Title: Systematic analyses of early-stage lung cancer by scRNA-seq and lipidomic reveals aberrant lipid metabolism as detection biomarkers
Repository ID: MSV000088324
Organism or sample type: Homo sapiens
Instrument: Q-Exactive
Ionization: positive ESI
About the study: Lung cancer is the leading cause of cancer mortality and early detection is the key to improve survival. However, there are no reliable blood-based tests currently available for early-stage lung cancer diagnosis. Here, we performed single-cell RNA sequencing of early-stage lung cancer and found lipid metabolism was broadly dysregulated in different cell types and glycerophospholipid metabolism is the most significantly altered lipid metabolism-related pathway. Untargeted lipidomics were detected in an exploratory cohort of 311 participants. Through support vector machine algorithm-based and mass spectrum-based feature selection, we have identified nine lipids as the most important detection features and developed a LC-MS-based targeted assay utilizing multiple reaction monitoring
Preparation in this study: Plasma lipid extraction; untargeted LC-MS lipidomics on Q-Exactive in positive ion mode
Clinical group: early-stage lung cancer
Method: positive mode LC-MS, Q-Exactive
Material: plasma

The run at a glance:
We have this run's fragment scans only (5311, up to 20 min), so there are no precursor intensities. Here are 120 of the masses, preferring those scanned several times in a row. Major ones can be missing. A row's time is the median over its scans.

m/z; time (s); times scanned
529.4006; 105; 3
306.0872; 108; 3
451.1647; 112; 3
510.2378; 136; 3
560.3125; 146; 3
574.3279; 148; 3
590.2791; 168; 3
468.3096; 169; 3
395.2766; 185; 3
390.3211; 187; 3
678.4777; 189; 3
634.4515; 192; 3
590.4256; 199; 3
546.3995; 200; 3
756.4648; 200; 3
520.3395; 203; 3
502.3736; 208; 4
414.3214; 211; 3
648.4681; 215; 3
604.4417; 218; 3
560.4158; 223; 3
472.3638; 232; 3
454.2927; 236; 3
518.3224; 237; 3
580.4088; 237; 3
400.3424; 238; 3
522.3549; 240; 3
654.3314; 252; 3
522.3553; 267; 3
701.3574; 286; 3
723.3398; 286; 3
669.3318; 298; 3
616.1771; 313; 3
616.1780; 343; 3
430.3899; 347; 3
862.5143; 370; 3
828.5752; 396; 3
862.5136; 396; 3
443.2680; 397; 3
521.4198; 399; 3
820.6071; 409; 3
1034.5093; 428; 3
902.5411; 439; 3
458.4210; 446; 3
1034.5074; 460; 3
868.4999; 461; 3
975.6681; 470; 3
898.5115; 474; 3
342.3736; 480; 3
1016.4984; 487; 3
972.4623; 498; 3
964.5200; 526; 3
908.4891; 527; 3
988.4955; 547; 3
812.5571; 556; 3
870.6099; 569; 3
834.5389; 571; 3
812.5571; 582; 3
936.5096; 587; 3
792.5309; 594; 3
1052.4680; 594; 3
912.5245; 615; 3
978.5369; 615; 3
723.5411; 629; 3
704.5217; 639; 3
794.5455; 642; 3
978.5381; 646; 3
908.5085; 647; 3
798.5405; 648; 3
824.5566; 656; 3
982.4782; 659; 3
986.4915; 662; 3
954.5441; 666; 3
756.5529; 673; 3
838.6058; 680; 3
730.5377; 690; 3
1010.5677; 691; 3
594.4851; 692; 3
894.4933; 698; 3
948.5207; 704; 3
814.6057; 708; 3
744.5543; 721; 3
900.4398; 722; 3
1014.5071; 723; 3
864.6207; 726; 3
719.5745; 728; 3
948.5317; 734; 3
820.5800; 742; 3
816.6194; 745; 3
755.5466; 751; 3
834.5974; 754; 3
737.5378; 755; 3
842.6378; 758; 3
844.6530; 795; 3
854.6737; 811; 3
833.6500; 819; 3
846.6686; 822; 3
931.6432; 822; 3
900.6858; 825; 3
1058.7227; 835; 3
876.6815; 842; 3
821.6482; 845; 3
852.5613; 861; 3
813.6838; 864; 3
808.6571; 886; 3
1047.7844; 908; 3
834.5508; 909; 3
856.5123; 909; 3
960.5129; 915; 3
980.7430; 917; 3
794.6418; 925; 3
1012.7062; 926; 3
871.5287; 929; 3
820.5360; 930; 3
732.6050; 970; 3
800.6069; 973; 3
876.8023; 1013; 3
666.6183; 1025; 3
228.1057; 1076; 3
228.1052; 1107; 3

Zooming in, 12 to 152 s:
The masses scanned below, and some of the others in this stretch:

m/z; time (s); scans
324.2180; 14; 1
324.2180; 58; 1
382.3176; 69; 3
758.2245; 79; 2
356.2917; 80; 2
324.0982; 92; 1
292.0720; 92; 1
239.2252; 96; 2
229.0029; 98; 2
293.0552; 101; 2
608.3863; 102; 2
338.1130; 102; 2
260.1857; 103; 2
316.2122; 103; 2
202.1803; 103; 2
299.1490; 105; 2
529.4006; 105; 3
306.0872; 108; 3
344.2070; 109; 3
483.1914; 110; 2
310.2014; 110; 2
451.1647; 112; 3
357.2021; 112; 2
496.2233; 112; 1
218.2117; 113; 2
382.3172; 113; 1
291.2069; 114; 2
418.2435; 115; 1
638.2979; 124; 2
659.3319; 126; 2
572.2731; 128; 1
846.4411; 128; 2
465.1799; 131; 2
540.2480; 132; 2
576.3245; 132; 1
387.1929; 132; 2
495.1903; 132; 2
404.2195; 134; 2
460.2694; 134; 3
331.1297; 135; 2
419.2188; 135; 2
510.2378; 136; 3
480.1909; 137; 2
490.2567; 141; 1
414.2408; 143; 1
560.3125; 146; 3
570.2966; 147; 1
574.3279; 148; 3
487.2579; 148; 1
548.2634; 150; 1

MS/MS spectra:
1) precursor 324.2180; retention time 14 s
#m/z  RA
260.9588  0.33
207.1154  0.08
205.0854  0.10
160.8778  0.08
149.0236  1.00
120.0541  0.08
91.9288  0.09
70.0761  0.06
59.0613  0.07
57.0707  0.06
Likely formula C18H26O4 ([M+NH4]+, ion C18H30NO4+). Estimated probability 0.74. Class: Benzene and substituted derivatives. A better scan would help confirm this.
Ranked candidates for C18H26O4 [M+NH4]+: 7% Dipentyl phthalate, CCCCCOC(=O)c1ccccc1C(=O)OCCCCC; 3% 1-O-hexyl 2-O-(2-methylpropyl) benzene-1,2-dicarboxylate, CCCCCCOC(=O)c1ccccc1C(=O)OCC(C)C; 3% 1-O-butyl 2-O-hexyl benzene-1,2-dicarboxylate, CCCCCCOC(=O)c1ccccc1C(=O)OCCCC; 87% something else
Assigned peaks: 149.0236 = C8H5O3+; 57.0707 = C4H9+

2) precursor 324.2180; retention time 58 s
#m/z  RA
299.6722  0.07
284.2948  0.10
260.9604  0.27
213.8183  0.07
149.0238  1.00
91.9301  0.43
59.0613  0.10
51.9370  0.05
Likely formula C18H26O4 ([M+NH4]+, ion C18H30NO4+). Estimated probability 0.76.
Ranked candidates for C18H26O4 [M+NH4]+: 8% Dipentyl phthalate, CCCCCOC(=O)c1ccccc1C(=O)OCCCCC; 3% 1-O-hexyl 2-O-(2-methylpropyl) benzene-1,2-dicarboxylate, CCCCCCOC(=O)c1ccccc1C(=O)OCC(C)C; 3% 1-O-butyl 2-O-hexyl benzene-1,2-dicarboxylate, CCCCCCOC(=O)c1ccccc1C(=O)OCCCC; 86% something else
Assigned peaks: 149.0238 = C8H5O3+

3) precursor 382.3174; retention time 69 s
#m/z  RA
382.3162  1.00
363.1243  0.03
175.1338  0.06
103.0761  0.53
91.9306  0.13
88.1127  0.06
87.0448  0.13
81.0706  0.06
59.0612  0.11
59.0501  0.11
Low-mass fragments fit 88.1127 C5H14N+, 87.0448 C4H7O2+, 81.0706 C6H9+, 59.0612 C2H7N2+, 59.0501 C3H7O+. No confident formula. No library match.

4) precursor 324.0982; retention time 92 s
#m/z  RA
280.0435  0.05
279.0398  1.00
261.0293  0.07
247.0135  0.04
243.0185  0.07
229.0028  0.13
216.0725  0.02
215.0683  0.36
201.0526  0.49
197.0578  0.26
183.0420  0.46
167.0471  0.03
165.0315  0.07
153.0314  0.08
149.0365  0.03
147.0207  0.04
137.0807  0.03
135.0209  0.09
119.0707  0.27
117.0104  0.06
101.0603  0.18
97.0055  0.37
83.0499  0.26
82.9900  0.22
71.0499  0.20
Low-mass fragments fit 119.0707 C5H11O3+, 71.0499 C4H7O+. Ranked ion formulas (unconfirmed): C10H24KNO6P+ 0.08. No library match.

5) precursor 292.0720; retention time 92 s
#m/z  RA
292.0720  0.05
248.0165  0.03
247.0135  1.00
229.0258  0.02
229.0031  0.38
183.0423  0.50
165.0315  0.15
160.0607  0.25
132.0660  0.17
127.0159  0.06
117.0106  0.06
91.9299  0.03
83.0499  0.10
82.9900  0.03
Probably not a sample metabolite as such: calcium adduct ion, CaC9H18NO7+. Estimated probability 0.60.

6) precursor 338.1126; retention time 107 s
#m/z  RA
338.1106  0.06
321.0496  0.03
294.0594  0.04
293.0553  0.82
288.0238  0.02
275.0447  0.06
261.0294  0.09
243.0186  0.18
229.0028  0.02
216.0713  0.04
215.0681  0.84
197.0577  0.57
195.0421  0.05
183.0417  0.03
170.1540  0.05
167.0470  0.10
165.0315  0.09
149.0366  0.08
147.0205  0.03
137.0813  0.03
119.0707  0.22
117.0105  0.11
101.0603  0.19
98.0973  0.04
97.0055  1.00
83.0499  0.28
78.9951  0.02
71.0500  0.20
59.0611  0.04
Precursor loses C2H7N to 293.0553. Low-mass fragments fit 119.0707 C5H11O3+, 71.0500 C4H7O+. No confident formula. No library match.

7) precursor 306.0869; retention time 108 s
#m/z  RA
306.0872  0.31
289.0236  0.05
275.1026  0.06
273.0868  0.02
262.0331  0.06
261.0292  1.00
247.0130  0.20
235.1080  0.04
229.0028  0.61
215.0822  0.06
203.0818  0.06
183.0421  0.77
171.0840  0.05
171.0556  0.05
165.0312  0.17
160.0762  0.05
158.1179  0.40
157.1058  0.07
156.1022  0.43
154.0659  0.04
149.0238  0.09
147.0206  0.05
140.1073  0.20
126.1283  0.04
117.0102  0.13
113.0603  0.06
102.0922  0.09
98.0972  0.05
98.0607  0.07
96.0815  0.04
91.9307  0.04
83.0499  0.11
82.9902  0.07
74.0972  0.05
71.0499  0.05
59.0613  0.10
Precursor loses C2H7N to 261.0292. Low-mass fragments fit 98.0972 C6H12N+, 74.0972 C4H12N+, 59.0613 C2H7N2+. Ranked ion formulas (unconfirmed): C9H16N5O5S+ 0.16. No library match.

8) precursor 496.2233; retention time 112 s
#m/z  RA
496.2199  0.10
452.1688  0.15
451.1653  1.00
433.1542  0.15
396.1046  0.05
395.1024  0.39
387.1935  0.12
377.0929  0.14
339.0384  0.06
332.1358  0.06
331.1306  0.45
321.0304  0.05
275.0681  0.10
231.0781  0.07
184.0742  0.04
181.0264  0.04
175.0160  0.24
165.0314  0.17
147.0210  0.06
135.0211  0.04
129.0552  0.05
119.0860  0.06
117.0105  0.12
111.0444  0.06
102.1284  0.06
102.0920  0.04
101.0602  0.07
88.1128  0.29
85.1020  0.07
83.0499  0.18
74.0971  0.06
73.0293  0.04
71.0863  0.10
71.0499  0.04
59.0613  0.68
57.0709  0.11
Tentative composition C21H40NO8P2+. Estimated probability 0.51.
Assigned peaks: 496.2199 = C21H40NO8P2+ (precursor); 451.1653 = C19H33O8P2+; 433.1542 = C19H31O7P2+; 395.1024 = C15H25O8P2+; 231.0781 = C10H16O4P+; 175.0160 = C6H8O4P+; 165.0314 = C5H10O4P+; 147.0210 = C5H8O3P+; 135.0211 = C4H8O3P+; 129.0552 = C6H9O3+; 119.0860 = C9H11+; 111.0444 = C6H7O2+; 101.0602 = C5H9O2+; 85.1020 = C6H13+; 83.0499 = C5H7O+; 71.0863 = C5H11+; 57.0709 = C4H9+

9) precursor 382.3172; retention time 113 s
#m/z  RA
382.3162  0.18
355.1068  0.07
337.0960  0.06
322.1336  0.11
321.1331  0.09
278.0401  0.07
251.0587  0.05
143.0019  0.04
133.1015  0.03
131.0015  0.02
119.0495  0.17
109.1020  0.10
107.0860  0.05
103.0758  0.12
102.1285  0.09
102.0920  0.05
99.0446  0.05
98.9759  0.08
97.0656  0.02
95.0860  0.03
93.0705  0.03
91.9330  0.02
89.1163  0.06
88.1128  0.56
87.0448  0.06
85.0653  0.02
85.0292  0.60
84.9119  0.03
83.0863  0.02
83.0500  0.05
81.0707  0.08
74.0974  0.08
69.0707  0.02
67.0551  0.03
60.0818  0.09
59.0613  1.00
Low-mass fragments fit 109.1020 C8H13+, 107.0860 C8H11+, 102.1285 C6H16N+, 88.1128 C5H14N+, 87.0448 C4H7O2+, 85.0292 C4H5O2+, 81.0707 C6H9+, 74.0974 C4H12N+, 60.0818 C3H10N+, 59.0613 C2H7N2+. Possible markers: 85.0292 (the acylcarnitine marker). Ranked ion formulas (unconfirmed): C20H40N5O2+ 0.13. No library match.

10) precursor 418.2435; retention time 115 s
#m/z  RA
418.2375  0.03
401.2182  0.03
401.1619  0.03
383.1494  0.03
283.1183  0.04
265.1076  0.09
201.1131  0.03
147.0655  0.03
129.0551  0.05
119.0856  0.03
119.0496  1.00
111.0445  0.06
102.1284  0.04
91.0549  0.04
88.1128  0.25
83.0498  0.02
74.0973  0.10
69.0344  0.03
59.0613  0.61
Tentative composition C20H36NO8+. This spectrum alone may not be enough to confirm it. Estimated probability 0.72.
Assigned peaks: 129.0551 = C6H9O3+; 119.0496 = C8H7O+; 111.0445 = C6H7O2+

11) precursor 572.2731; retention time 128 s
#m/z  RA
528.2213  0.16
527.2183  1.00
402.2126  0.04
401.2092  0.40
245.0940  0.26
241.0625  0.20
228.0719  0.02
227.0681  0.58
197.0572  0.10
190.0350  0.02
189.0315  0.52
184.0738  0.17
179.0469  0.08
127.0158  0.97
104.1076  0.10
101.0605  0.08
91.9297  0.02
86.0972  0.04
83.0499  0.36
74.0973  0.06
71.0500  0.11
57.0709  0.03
Precursor loses C2H7N to 527.2183. Low-mass fragments fit 104.1076 C5H14NO+, 74.0973 C4H12N+, 71.0500 C4H7O+. No confident formula. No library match.

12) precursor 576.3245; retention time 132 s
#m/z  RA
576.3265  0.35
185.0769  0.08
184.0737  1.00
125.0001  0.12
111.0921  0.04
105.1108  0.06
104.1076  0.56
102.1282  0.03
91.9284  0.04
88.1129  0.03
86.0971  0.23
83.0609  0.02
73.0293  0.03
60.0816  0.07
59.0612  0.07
Likely formula C28H50NO9P ([M+H]+, ion C28H51NO9P+). Estimated probability 0.96.
Assigned peaks: 576.3265 = C28H51NO9P+ (precursor); 125.0001 = C2H6O4P+; 104.1076 = C5H14NO+; 86.0971 = C5H12N+; 60.0816 = C3H10N+

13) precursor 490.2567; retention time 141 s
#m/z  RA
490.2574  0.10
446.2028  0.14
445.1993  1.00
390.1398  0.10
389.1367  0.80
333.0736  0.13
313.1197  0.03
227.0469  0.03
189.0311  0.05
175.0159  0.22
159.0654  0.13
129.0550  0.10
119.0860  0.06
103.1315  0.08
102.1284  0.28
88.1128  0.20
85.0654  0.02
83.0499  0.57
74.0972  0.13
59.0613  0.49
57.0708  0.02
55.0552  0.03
Precursor loses C2H7N to 445.1993. Low-mass fragments fit 119.0860 C9H11+, 102.1284 C6H16N+, 88.1128 C5H14N+, 74.0972 C4H12N+, 59.0613 C2H7N2+. No confident formula. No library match.

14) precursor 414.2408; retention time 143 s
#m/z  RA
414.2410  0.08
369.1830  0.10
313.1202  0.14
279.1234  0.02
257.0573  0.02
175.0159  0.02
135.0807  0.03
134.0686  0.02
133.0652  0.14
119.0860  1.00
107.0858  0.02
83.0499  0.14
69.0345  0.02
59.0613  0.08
Low-mass fragments fit 119.0860 C9H11+, 59.0613 C2H7N2+. No confident formula. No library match.

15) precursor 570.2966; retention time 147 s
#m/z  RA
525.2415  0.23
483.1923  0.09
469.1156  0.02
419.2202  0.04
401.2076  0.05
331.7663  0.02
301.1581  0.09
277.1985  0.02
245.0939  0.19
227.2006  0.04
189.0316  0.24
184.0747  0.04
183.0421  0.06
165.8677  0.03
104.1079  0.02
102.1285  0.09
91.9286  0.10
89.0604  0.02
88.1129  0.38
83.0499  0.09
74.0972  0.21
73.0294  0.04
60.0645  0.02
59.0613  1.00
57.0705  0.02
Precursor loses C2H7N to 525.2415. Low-mass fragments fit 102.1285 C6H16N+, 88.1129 C5H14N+, 74.0972 C4H12N+, 59.0613 C2H7N2+. No confident formula. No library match.

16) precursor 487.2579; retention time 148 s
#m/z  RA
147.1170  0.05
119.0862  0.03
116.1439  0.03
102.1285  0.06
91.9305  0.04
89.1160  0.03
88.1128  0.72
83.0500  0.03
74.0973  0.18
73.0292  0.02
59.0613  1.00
Low-mass fragments fit 147.1170 C11H15+, 102.1285 C6H16N+, 88.1128 C5H14N+, 74.0973 C4H12N+, 59.0613 C2H7N2+. Ranked ion formulas (unconfirmed): C30H35N2O4+ 0.10. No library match.

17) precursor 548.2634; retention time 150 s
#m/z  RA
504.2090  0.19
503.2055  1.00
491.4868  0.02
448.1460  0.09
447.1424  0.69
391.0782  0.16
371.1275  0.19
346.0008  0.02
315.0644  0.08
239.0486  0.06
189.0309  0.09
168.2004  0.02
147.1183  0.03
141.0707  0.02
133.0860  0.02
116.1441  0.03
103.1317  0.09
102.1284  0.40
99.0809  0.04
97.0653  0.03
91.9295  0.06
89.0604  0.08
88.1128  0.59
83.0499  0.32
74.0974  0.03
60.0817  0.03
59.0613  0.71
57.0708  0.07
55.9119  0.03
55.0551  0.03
Low-mass fragments fit 102.1284 C6H16N+, 89.0604 C4H9O2+, 88.1128 C5H14N+, 59.0613 C2H7N2+, 57.0708 C4H9+. No confident formula. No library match.

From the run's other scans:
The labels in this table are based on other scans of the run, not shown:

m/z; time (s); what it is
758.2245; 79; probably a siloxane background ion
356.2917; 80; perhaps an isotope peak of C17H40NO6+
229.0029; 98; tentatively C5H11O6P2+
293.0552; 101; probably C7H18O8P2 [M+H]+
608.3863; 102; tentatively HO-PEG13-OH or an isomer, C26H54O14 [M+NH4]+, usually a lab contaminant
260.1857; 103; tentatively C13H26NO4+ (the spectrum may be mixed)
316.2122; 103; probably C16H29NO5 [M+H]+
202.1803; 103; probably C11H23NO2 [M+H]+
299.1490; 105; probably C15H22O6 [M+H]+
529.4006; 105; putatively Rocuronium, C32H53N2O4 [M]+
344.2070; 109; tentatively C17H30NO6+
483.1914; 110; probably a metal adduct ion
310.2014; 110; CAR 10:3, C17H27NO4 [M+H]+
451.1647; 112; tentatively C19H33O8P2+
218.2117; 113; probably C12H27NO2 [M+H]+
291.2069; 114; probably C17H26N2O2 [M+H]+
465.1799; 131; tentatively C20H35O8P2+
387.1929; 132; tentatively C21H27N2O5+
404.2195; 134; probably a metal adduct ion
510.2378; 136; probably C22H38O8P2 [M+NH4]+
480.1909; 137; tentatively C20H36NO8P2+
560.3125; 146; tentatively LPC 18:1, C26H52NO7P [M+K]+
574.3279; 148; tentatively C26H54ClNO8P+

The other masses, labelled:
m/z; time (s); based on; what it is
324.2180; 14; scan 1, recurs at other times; probably C18H26O4 [M+NH4]+ (perhaps background, or a peak's tail)
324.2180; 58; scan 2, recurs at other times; probably C18H26O4 [M+NH4]+ (perhaps background, or a peak's tail)
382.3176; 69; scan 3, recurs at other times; unassigned (perhaps background, or a peak's tail)
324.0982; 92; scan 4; unassigned
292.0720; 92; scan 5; probably a calcium adduct ion
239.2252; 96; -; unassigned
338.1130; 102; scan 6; unassigned
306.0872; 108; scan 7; unassigned
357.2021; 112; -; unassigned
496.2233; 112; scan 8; tentatively C21H40NO8P2+
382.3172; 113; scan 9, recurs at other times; unassigned (perhaps background, or a peak's tail)
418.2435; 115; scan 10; tentatively C20H36NO8+
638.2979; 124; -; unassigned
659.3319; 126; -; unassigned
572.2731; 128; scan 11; unassigned
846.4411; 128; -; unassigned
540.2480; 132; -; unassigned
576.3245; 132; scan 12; probably C28H50NO9P [M+H]+
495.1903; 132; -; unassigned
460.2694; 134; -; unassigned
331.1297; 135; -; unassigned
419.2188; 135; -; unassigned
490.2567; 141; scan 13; unassigned
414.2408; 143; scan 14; unassigned
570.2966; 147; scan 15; unassigned
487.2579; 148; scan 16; unassigned
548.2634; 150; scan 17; unassigned